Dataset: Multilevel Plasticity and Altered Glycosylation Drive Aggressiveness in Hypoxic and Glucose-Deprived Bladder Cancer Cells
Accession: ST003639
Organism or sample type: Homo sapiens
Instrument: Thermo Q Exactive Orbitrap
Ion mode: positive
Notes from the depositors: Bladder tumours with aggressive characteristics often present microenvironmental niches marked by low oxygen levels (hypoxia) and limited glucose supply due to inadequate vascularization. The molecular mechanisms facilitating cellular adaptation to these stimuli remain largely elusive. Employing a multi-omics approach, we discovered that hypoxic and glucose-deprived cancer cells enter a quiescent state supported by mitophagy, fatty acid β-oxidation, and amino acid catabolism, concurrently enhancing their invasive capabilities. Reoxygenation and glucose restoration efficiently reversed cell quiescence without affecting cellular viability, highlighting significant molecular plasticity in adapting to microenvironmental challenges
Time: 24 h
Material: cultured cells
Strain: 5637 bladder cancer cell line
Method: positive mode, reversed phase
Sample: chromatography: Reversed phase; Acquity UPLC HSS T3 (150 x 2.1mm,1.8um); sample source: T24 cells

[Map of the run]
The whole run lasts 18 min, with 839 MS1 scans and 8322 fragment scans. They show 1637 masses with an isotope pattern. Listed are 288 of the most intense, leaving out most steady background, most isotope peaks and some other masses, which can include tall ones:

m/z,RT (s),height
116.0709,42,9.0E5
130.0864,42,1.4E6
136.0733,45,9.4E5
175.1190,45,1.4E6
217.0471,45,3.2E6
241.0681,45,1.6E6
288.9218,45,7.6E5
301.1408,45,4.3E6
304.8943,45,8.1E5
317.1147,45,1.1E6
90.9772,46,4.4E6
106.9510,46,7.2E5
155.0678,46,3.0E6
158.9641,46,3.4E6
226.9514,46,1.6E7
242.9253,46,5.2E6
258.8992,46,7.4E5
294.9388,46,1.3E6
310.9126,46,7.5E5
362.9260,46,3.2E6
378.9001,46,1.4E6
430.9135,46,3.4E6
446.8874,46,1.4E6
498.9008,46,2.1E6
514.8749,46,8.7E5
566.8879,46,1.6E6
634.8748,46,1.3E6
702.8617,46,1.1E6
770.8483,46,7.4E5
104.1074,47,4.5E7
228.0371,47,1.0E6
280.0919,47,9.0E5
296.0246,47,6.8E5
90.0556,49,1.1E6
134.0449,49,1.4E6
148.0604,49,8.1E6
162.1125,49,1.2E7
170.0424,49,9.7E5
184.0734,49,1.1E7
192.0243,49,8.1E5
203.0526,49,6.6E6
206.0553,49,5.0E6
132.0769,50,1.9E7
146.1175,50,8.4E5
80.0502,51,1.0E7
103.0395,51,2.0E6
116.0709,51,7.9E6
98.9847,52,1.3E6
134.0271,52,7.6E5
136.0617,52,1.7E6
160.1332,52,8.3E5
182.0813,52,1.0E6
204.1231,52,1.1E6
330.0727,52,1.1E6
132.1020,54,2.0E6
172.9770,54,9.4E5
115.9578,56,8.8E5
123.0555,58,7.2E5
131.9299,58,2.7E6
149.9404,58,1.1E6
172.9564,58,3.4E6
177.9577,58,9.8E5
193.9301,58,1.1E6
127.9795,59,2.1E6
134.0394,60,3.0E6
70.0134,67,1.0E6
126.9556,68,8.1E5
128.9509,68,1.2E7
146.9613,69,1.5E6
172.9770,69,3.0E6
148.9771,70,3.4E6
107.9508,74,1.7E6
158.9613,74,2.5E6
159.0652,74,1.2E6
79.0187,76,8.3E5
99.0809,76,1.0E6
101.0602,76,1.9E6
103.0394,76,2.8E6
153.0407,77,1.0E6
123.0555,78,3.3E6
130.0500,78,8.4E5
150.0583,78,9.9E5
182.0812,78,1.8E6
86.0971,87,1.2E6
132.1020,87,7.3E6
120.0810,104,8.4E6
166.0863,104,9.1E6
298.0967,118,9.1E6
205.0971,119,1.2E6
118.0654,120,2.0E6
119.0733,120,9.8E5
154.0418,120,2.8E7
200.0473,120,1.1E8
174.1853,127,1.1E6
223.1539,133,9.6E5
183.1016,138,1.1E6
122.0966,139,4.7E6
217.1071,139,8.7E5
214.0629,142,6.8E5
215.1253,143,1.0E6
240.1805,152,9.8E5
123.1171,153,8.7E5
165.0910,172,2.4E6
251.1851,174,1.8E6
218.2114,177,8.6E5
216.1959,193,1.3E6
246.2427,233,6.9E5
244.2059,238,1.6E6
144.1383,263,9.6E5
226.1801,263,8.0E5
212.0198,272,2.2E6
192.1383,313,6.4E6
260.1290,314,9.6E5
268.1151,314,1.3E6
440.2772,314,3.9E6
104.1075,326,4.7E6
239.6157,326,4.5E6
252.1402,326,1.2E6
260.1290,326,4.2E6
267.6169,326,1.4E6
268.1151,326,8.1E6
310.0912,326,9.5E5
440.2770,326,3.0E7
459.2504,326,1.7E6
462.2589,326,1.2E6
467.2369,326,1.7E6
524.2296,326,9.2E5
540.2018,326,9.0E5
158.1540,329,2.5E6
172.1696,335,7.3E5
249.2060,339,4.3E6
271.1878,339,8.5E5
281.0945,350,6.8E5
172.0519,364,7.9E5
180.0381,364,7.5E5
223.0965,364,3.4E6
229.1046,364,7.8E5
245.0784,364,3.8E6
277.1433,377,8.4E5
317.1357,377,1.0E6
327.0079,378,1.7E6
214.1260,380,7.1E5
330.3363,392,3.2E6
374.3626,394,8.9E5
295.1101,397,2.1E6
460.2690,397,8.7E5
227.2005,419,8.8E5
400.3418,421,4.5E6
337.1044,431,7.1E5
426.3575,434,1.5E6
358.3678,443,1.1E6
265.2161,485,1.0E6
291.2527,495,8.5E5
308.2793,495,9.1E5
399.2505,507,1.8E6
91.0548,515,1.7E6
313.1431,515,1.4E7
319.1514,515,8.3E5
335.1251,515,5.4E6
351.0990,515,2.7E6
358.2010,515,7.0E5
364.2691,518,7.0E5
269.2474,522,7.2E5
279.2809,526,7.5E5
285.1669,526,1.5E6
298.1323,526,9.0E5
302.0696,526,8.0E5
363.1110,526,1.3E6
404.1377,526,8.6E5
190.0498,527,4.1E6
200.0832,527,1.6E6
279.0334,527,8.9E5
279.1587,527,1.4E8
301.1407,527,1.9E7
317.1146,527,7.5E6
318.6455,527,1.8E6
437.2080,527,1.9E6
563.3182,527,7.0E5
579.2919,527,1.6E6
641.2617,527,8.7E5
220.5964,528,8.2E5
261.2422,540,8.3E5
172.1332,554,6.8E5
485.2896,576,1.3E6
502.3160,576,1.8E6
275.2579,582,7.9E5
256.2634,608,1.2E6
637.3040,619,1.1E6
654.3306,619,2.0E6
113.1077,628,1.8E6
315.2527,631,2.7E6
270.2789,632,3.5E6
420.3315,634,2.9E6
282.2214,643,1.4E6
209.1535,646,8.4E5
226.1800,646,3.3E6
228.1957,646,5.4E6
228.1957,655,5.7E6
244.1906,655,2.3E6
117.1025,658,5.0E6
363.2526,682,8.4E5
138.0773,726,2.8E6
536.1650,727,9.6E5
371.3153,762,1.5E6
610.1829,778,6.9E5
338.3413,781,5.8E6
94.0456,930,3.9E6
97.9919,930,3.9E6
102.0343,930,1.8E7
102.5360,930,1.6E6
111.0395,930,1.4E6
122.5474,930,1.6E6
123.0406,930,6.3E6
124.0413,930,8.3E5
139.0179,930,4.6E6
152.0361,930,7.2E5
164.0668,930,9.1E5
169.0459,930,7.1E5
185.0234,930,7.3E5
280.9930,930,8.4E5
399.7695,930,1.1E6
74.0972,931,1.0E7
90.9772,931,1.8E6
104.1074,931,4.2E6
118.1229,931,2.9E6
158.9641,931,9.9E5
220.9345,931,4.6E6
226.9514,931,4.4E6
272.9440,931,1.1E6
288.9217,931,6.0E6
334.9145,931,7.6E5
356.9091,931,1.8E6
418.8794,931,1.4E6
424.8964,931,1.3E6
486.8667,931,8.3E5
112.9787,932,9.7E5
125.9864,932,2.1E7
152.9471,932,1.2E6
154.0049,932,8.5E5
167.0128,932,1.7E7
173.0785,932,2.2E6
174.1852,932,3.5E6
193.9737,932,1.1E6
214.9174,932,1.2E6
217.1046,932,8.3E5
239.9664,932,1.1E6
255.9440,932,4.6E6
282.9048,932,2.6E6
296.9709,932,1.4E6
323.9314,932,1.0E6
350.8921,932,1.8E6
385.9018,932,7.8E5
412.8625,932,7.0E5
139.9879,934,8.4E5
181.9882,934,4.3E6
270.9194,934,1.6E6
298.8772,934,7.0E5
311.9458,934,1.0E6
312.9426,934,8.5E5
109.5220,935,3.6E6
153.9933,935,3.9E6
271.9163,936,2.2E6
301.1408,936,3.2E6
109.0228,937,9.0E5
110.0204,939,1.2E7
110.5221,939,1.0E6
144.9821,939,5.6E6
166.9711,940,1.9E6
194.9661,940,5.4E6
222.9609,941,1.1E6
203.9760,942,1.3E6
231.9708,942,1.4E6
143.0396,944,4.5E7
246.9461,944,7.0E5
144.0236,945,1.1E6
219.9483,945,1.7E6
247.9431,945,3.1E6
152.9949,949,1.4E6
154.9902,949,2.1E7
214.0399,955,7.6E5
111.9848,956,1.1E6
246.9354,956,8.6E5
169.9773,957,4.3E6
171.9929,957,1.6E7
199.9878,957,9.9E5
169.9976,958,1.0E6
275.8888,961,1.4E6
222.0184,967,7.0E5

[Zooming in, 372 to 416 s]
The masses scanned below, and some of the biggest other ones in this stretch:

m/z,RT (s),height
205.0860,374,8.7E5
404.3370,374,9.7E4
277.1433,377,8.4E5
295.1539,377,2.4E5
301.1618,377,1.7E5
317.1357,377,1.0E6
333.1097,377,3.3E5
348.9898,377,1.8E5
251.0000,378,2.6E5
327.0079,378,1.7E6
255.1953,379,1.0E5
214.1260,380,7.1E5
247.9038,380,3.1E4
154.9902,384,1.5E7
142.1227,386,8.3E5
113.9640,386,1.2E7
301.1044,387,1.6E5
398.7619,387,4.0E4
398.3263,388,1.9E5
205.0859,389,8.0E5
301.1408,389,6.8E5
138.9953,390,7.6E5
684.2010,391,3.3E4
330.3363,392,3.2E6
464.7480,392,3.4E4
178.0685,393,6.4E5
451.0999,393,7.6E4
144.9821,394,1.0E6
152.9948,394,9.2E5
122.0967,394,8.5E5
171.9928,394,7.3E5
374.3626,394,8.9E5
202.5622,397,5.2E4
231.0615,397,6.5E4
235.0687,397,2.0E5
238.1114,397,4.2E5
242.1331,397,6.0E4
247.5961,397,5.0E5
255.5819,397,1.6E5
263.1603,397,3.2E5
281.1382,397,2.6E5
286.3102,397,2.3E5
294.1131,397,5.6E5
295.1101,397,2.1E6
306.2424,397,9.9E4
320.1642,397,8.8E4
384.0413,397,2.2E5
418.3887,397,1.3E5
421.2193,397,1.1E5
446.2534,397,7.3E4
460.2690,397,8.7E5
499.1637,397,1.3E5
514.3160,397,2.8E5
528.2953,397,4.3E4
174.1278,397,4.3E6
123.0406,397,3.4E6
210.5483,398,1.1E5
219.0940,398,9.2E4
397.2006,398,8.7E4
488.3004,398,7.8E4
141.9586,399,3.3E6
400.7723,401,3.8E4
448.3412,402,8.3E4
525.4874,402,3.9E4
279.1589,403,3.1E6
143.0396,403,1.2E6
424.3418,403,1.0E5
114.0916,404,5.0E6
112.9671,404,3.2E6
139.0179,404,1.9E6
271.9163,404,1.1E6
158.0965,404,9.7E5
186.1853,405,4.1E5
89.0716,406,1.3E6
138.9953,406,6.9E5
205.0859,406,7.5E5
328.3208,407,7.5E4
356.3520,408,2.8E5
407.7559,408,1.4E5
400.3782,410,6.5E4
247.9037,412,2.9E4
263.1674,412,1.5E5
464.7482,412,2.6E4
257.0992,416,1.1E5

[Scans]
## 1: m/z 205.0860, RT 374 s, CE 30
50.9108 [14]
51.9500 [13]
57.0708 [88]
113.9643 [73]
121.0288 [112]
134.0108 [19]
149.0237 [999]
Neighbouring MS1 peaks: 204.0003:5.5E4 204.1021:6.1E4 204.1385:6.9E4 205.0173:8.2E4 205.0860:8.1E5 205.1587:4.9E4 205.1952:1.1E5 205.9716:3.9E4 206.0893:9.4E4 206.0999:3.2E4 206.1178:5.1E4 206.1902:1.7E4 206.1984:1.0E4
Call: Ion formula C12H13O3+; adduct and structure open. Estimated probability 1.00. Class: Benzene and substituted derivatives.
Assigned peaks: 57.0708 = C4H9+; 121.0288 = C7H5O2+ loss of C5H8O; 149.0237 = C8H5O3+ loss of C4H8

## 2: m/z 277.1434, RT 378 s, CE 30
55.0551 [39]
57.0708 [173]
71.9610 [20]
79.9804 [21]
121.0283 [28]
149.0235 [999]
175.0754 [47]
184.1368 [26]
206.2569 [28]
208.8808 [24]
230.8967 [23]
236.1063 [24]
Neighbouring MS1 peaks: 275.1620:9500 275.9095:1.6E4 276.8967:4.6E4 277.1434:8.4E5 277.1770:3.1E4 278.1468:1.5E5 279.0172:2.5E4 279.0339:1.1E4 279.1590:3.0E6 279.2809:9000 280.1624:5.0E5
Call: C16H21O4+; most likely C16H20O4 as [M+H]+. No structure assigned. Estimated probability 0.71.
Possible structures for C16H20O4 [M+H]+ (probability): 0.09 Phthalic acid, isobutyl 2-methylallyl ester, C=C(C)COC(=O)c1ccccc1C(=O)OCC(C)C; 0.04 C=C(C)COC(=O)c1ccccc1C(=O)OCCCC (in silico); 0.87 other
Assigned peaks: 57.0708 = C4H9+; 149.0235 = C8H5O3+; 175.0754 = C11H11O2+

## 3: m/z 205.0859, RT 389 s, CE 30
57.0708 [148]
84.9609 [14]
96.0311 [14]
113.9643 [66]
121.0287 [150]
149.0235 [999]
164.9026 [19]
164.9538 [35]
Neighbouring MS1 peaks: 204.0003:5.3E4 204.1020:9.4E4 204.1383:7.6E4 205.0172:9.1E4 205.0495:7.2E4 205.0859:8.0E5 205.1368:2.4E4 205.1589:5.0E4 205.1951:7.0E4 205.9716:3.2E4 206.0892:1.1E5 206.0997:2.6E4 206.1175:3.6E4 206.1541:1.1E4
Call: Ion formula C12H13O3+; adduct and structure open. Estimated probability 1.00.
Assigned peaks: 57.0708 = C4H9+; 121.0287 = C7H5O2+ loss of C5H8O; 149.0235 = C8H5O3+ loss of C4H8

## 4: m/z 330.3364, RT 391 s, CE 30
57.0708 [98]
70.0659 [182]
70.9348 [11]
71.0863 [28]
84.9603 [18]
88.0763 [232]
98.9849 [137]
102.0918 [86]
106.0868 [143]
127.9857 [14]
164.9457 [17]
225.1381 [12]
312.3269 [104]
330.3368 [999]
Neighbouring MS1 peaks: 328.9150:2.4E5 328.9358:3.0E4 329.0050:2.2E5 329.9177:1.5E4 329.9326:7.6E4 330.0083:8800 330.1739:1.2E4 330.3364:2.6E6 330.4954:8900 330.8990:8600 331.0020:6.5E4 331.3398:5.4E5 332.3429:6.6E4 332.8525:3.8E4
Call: Ion formula C20H44NO2+; adduct and structure open. Estimated probability 1.00.
Assigned peaks: 57.0708 = C4H9+; 71.0863 = C5H11+; 312.3269 = C20H42NO+ loss of H2O; 330.3368 = C20H44NO2+ (precursor)

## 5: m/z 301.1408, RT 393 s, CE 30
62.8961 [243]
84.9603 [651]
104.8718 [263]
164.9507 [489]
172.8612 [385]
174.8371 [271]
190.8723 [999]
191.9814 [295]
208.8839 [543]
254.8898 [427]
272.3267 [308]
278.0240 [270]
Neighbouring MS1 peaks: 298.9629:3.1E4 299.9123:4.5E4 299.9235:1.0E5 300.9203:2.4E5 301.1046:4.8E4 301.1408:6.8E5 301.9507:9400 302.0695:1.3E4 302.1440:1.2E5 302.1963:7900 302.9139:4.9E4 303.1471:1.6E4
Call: Ion formula C16H22NaO4+; adduct and structure open. This ion alone may not settle the call. Some main peaks are unassigned, so the spectrum may be mixed.

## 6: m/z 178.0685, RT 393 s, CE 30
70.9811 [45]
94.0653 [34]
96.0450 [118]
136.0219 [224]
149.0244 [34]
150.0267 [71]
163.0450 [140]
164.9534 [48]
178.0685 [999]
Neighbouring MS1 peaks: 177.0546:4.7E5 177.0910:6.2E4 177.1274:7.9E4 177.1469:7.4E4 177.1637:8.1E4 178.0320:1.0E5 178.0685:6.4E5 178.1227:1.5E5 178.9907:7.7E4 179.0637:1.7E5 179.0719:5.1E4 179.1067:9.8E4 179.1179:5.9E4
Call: Ion formula C10H12NS+; adduct and structure open. Estimated probability 0.99.
Assigned peaks: 94.0653 = C6H8N+ loss of C4H4S; 136.0219 = C7H6NS+ loss of C3H6; 163.0450 = C9H9NS+•; 178.0685 = C10H12NS+ (precursor)

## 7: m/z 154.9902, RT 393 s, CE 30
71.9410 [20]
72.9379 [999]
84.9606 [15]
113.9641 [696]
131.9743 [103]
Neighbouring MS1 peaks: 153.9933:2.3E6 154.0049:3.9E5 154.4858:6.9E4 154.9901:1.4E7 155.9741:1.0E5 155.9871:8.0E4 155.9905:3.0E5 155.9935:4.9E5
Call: Reads as inorganic or metal-containing ion. Estimated probability 0.80.

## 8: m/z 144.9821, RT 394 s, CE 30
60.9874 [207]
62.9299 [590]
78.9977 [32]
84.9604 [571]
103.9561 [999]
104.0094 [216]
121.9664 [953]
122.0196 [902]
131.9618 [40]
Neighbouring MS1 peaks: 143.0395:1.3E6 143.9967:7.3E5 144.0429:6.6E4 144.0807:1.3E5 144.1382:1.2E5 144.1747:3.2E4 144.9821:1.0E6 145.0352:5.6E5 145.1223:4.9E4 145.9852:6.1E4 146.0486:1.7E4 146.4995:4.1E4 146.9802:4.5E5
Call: Reads as inorganic or metal-containing ion. This scan alone may not settle the call. Estimated probability 0.78.

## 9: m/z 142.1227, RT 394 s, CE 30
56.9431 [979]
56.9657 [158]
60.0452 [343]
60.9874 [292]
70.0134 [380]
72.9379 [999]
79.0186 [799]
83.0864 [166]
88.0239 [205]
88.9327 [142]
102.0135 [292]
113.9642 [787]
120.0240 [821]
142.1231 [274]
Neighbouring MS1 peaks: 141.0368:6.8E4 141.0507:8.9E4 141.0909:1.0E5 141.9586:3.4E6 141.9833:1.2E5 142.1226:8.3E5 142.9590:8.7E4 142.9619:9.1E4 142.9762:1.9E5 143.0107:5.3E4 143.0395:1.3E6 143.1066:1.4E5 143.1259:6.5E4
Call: Ion formula probably C8H16NO+. Some main peaks are unassigned, so the spectrum may be mixed. The spectrum may be mixed.

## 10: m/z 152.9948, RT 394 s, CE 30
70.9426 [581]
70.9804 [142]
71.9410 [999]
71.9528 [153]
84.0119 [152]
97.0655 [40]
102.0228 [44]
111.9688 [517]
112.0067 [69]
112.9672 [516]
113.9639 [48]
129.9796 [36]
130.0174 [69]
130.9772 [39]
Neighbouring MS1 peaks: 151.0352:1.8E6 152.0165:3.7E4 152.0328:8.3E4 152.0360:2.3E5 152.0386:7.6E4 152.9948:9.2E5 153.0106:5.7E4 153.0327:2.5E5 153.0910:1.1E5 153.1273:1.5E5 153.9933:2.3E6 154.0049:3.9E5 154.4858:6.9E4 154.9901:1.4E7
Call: Reads as inorganic or metal-containing ion. Estimated probability 0.80.

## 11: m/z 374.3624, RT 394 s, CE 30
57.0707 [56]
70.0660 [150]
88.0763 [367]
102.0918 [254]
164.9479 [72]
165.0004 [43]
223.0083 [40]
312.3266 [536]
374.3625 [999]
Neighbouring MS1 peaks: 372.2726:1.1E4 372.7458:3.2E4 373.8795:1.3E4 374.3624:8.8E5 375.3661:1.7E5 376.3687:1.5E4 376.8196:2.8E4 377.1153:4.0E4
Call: Ion formula C22H48NO3+; adduct and structure open. Estimated probability 1.00.
Assigned peaks: 57.0707 = C4H9+; 70.0660 = C4H8N+; 88.0763 = C4H10NO+; 102.0918 = C5H12NO+; 312.3266 = C20H42NO+ loss of C2H6O2; 374.3625 = C22H48NO3+ (precursor)

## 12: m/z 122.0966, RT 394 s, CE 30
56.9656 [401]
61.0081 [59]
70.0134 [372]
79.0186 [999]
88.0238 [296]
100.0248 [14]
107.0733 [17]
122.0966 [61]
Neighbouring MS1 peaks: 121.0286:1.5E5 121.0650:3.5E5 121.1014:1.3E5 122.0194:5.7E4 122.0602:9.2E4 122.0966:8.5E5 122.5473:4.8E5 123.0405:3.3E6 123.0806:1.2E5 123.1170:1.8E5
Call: Ion formula probably C8H12N+. The call may need more than this one scan. Some main peaks are unassigned, so the spectrum may be mixed.

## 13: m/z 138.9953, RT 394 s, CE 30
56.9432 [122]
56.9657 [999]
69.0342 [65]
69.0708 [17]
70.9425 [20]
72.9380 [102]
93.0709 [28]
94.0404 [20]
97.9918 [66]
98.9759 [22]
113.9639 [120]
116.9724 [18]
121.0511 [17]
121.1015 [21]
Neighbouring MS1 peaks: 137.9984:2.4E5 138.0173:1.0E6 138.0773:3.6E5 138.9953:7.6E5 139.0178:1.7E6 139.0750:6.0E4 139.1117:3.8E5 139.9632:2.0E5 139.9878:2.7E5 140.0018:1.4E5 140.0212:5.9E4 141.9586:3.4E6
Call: Reads as inorganic or metal-containing ion. Estimated probability 0.80. The spectrum may be mixed.

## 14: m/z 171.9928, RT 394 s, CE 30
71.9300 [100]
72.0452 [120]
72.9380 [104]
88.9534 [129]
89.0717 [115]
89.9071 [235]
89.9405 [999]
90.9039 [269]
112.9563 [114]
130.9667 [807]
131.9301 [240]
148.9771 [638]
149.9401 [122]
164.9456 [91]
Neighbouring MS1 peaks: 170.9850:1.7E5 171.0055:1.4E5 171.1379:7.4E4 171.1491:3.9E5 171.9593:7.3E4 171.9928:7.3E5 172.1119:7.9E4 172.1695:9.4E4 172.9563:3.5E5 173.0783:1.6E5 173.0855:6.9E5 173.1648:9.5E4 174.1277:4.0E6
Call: Reads as inorganic or metal-containing ion. Estimated probability 0.80.

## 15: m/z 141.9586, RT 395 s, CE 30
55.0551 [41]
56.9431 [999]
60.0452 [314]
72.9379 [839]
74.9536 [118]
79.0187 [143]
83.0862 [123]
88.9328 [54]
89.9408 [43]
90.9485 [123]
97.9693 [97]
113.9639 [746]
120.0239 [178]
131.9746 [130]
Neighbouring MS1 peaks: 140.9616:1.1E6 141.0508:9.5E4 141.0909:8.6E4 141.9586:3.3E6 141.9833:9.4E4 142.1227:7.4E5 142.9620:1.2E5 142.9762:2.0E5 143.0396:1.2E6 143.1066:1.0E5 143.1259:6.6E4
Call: Reads as inorganic or metal-containing ion. Estimated probability 0.80.

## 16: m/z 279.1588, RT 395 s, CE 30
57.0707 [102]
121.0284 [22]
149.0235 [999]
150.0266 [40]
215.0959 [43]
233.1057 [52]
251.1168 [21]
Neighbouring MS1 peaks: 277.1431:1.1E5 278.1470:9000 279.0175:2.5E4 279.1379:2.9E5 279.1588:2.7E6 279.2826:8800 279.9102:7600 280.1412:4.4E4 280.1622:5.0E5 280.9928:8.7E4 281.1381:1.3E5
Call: Tentatively Dibutyl phthalate, CCCCOC(=O)c1ccccc1C(=O)OCCCC or a related isomer (C16H22O4, [M+H]+). Estimated probability 0.68.
Assigned peaks: 57.0707 = C4H9+; 149.0235 = C8H5O3+

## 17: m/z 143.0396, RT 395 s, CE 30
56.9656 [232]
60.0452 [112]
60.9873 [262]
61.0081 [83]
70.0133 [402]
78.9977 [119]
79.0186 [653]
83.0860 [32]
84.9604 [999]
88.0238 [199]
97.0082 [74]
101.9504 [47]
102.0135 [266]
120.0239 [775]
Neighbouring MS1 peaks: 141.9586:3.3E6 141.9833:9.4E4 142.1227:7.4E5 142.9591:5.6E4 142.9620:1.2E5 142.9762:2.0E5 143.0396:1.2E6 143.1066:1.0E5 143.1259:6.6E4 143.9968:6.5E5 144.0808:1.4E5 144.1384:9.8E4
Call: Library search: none. Formula: undetermined.

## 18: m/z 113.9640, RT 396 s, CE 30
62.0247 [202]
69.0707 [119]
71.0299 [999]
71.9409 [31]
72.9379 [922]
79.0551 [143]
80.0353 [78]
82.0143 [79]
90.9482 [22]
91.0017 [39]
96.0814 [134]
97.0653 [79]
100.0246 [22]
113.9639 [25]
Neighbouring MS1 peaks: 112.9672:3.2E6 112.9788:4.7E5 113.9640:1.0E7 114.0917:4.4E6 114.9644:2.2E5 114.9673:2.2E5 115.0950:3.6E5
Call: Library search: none. Formula: undetermined.

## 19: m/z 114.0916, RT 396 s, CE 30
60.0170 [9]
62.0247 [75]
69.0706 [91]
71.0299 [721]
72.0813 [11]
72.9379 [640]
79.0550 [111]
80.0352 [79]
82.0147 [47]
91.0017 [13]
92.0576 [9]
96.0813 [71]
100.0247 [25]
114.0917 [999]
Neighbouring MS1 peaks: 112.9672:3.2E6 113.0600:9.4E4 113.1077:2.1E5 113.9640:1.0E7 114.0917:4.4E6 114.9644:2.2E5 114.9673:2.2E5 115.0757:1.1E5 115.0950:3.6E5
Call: Ion formula probably C6H12NO+. Some main peaks are unassigned, so the spectrum may be mixed. The spectrum may be mixed.

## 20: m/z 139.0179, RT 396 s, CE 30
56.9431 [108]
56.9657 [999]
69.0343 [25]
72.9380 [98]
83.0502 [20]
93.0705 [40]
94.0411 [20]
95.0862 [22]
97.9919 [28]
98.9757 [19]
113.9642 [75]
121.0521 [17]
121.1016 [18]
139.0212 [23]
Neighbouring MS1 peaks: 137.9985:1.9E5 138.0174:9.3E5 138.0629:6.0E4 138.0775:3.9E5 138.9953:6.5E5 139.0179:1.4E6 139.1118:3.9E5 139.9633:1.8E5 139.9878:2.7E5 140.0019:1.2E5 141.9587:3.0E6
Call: Reads as inorganic or metal-containing ion. Estimated probability 0.80.

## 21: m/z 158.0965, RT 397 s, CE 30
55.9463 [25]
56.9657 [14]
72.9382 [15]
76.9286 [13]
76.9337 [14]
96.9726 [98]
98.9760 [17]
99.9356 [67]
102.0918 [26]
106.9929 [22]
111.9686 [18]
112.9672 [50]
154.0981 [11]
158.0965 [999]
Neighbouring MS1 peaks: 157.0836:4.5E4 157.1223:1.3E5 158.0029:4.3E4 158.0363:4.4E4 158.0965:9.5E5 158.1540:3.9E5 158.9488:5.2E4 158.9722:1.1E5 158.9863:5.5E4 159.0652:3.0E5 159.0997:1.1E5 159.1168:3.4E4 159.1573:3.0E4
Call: Ion formula C11H12N+; adduct and structure open. Possibly formed in the source.

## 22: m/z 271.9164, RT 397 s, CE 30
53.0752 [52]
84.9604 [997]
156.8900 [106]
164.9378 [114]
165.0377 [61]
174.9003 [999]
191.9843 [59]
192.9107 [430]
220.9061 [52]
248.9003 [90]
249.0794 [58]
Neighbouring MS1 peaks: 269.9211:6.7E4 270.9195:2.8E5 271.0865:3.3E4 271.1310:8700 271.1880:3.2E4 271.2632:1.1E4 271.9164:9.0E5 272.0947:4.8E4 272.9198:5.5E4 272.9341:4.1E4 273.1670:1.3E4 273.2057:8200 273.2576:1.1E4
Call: Reads as inorganic or metal-containing ion. Estimated probability 0.80.

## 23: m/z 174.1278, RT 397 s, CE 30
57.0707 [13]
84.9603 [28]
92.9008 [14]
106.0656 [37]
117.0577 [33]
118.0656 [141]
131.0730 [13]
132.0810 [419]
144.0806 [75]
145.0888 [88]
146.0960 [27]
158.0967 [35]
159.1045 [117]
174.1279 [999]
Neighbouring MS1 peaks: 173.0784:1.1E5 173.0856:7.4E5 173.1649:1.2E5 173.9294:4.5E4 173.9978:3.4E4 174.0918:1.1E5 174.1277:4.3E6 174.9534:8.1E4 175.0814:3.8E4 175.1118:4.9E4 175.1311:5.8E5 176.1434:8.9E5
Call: [M+H]+ of C12H15N, probably 2,2,4-Trimethyl-1,2-dihydroquinoline, CC1=CC(C)(C)Nc2ccccc21. Estimated probability 0.88. Class: Quinolines and derivatives.
Possible structures for C12H15N [M+H]+ (probability): 0.88 2,2,4-Trimethyl-1,2-dihydroquinoline, CC1=CC(C)(C)Nc2ccccc21; 0.12 other
Assigned peaks: 106.0656 = C7H8N+ loss of C5H8; 118.0656 = C8H8N+ loss of C4H8; 132.0810 = C9H10N+ loss of C3H6; 144.0806 = C10H10N+ loss of C2H6; 145.0888 = C10H11N+•; 158.0967 = C11H12N+ loss of CH4; 159.1045 = C11H13N+•; 174.1279 = C12H16N+ (precursor)

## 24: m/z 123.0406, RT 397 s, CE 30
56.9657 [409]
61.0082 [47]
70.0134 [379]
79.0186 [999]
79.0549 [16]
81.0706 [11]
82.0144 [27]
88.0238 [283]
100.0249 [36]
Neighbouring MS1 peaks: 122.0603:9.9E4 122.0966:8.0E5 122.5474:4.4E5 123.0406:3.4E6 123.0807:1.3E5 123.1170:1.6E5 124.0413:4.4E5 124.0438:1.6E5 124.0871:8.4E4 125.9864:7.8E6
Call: Probably not a sample metabolite as such: magnesium adduct ion, MgC4H7N2O+. Estimated probability 0.75.

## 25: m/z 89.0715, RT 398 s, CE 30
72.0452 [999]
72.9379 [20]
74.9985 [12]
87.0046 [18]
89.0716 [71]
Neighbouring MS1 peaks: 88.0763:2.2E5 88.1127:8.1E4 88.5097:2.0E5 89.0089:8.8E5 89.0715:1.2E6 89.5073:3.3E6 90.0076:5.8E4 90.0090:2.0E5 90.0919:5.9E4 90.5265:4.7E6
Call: C3H9N2O+; most likely C3H8N2O as [M+H]+. No structure assigned. Estimated probability 0.79. The spectrum may be mixed.
Possible structures for C3H8N2O [M+H]+ (probability): 0.07 1,1-Dimethylurea, CN(C)C(N)=O; 0.07 beta-alaninamide, NCCC(N)=O; 0.86 other
Assigned peaks: 72.0452 = C3H6NO+ loss of NH3; 89.0716 = C3H9N2O+ (precursor)

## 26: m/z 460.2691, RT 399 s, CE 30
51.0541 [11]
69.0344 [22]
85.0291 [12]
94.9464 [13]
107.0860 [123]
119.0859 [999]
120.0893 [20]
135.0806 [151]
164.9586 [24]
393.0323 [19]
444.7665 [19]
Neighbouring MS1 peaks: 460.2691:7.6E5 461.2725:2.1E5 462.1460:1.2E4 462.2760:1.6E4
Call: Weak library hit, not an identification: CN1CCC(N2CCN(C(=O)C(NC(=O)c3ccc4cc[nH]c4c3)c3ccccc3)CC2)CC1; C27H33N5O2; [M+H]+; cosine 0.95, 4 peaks. Candidate ion formulas, none certain: C26H38NO6+, score 0.82. Assuming C26H38NO6+: fragment formulas: 135.0806 C9H11O+, 119.0859 C9H11+, 107.0860 C8H11+.

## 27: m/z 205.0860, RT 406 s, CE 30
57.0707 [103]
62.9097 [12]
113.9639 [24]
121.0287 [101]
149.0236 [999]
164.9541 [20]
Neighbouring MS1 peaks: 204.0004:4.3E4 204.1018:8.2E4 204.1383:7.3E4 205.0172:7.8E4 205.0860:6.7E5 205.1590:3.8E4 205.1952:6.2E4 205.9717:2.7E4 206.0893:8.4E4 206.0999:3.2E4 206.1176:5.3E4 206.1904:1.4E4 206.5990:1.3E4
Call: Ion formula C12H13O3+; adduct and structure open. Estimated probability 1.00. Class: Benzene and substituted derivatives.
Assigned peaks: 57.0707 = C4H9+; 121.0287 = C7H5O2+ loss of C5H8O; 149.0236 = C8H5O3+ loss of C4H8

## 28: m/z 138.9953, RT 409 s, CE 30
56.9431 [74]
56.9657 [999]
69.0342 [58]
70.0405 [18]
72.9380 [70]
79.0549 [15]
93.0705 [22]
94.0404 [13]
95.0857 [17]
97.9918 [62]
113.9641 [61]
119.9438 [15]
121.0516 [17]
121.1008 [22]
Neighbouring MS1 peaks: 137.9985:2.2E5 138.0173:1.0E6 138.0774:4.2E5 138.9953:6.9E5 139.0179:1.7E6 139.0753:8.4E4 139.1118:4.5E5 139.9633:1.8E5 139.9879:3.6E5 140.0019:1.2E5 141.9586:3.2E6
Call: Reads as inorganic or metal-containing ion. Estimated probability 0.80. The spectrum may be mixed.

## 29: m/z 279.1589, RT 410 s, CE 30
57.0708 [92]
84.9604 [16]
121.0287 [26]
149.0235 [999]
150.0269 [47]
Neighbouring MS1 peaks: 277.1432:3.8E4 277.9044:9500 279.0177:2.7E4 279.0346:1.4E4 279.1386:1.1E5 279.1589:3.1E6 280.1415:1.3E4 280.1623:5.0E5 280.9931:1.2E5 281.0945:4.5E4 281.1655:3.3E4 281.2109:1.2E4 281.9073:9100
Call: Tentatively Dibutyl phthalate, CCCCOC(=O)c1ccccc1C(=O)OCCCC or a related isomer (C16H22O4, [M+H]+). Estimated probability 0.68.
Assigned peaks: 57.0708 = C4H9+; 149.0235 = C8H5O3+

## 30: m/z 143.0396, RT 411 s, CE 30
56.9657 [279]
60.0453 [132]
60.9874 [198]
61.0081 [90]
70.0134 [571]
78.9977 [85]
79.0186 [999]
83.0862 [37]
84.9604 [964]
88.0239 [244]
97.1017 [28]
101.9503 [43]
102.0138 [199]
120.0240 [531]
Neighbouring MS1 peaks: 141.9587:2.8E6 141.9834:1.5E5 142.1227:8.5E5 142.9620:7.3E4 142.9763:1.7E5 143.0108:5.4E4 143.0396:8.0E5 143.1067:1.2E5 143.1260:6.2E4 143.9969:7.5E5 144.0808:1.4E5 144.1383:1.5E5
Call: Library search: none. Formula: undetermined.

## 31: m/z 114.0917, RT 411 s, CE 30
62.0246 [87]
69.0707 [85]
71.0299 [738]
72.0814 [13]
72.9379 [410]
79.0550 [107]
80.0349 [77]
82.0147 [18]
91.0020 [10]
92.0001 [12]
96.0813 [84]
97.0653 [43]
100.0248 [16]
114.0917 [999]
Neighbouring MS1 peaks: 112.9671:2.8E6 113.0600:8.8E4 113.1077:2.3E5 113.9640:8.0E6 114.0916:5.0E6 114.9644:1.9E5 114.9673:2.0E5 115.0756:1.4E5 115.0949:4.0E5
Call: Ion formula probably C6H12NO+. Some main peaks are unassigned, so the spectrum may be mixed. The spectrum may be mixed.

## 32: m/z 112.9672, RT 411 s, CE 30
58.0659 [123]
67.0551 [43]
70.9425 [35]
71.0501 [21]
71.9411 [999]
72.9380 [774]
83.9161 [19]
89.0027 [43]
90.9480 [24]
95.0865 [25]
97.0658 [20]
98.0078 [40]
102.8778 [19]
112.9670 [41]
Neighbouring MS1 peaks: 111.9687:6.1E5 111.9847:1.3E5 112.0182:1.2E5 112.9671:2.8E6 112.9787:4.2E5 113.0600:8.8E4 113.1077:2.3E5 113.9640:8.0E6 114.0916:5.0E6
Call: Reads as inorganic or metal-containing ion. Estimated probability 0.80.

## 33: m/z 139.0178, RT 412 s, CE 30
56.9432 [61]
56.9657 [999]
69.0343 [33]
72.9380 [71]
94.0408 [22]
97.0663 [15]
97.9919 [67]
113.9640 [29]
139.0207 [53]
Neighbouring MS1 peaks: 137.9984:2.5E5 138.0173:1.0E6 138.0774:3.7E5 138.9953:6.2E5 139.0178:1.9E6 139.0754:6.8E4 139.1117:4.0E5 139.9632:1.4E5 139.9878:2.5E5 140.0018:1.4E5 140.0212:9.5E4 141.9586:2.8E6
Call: Reads as inorganic or metal-containing ion. Estimated probability 0.80.

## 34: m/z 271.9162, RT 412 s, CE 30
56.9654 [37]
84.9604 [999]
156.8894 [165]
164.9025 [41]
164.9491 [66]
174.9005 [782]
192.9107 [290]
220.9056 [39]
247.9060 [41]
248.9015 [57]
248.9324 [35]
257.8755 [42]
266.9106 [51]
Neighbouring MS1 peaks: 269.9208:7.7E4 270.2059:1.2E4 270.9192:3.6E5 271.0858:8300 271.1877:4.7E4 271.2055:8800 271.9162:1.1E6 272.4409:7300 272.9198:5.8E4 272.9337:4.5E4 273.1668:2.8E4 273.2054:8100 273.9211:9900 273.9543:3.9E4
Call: Reads as inorganic or metal-containing ion. Estimated probability 0.80.

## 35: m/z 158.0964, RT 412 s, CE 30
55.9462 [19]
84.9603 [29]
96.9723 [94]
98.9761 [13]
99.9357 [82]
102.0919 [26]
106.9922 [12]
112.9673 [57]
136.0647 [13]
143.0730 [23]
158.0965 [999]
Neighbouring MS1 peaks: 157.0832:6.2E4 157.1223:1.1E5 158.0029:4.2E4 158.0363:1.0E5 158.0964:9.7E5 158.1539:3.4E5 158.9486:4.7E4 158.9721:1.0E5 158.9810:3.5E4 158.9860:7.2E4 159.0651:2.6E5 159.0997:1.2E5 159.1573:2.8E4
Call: Ion formula probably C11H12N+. Possibly formed in the source.

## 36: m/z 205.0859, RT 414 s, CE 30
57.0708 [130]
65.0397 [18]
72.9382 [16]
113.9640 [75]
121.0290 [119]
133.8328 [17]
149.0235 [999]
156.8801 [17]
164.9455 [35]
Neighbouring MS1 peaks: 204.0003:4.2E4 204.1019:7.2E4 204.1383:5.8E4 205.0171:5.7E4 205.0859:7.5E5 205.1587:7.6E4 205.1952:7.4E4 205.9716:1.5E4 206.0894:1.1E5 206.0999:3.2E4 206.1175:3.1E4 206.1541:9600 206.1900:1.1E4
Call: Ion formula C12H13O3+; adduct and structure open. Estimated probability 1.00.
Assigned peaks: 57.0708 = C4H9+; 121.0290 = C7H5O2+ loss of C5H8O; 149.0235 = C8H5O3+ loss of C4H8

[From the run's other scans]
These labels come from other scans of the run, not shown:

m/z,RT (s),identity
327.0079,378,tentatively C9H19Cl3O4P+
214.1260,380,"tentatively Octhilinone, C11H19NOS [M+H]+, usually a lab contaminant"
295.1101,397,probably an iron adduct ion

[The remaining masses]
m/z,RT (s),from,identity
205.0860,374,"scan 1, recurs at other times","C12H13O3+ (perhaps background, or a peak's tail)"
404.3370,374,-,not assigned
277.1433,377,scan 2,probably C16H20O4 [M+H]+
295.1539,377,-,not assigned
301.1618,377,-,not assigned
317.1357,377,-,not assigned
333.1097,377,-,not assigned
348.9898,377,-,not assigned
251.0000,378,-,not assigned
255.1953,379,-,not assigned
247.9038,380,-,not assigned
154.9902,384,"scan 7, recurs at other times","probably an inorganic or metal-containing ion (perhaps background, or a peak's tail)"
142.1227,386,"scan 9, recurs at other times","tentatively C8H16NO+ (the spectrum may be mixed) (perhaps background, or a peak's tail)"
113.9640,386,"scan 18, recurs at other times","not assigned (perhaps background, or a peak's tail)"
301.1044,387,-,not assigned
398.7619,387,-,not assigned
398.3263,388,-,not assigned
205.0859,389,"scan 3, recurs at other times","C12H13O3+ (perhaps background, or a peak's tail)"
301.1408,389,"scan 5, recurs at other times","probably C16H22NaO4+ (the spectrum may be mixed) (perhaps background, or a peak's tail)"
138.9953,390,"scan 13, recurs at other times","probably an inorganic or metal-containing ion (perhaps background, or a peak's tail)"
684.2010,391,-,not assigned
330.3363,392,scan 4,C20H44NO2+
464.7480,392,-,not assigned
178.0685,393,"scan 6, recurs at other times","C10H12NS+ (perhaps background, or a peak's tail)"
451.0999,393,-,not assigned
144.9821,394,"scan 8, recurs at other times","probably an inorganic or metal-containing ion (perhaps background, or a peak's tail)"
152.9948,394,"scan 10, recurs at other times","probably an inorganic or metal-containing ion (perhaps background, or a peak's tail)"
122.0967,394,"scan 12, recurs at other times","tentatively C8H12N+ (the spectrum may be mixed) (perhaps background, or a peak's tail)"
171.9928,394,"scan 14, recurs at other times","probably an inorganic or metal-containing ion (perhaps background, or a peak's tail)"
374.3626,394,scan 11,C22H48NO3+
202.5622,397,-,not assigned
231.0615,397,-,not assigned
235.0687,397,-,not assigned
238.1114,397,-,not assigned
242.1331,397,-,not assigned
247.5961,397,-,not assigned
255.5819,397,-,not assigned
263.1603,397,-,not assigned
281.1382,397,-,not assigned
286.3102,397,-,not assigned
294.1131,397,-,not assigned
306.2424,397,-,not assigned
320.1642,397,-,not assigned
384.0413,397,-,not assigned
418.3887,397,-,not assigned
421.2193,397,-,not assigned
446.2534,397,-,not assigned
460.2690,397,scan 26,not assigned
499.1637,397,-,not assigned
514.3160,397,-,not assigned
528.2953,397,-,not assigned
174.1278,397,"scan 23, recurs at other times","likely 2,2,4-Trimethyl-1,2-dihydroquinoline, C12H15N [M+H]+, usually a lab contaminant (perhaps background, or a peak's tail)"
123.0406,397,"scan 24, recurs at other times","probably a magnesium adduct ion (perhaps background, or a peak's tail)"
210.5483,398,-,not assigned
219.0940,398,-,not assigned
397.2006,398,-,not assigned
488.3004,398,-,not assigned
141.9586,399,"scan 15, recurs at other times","probably an inorganic or metal-containing ion (perhaps background, or a peak's tail)"
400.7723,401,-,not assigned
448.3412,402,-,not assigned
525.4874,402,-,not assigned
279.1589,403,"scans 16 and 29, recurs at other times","tentatively Dibutyl phthalate or an isomer, C16H22O4 [M+H]+, usually a lab contaminant (perhaps background, or a peak's tail)"
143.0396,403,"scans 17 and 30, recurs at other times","not assigned (perhaps background, or a peak's tail)"
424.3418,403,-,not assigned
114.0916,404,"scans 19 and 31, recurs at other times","tentatively C6H12NO+ (the spectrum may be mixed) (perhaps background, or a peak's tail)"
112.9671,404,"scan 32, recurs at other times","probably an inorganic or metal-containing ion (perhaps background, or a peak's tail)"
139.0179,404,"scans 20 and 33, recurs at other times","probably an inorganic or metal-containing ion (perhaps background, or a peak's tail)"
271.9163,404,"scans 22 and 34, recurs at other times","probably an inorganic or metal-containing ion (perhaps background, or a peak's tail)"
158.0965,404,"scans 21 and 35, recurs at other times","probably C11H12N+ (perhaps background, or a peak's tail)"
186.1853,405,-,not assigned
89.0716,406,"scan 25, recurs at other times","probably C3H8N2O [M+H]+ (the spectrum may be mixed) (perhaps background, or a peak's tail)"
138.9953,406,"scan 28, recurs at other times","probably an inorganic or metal-containing ion (perhaps background, or a peak's tail)"
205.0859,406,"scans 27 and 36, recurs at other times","C12H13O3+ (perhaps background, or a peak's tail)"
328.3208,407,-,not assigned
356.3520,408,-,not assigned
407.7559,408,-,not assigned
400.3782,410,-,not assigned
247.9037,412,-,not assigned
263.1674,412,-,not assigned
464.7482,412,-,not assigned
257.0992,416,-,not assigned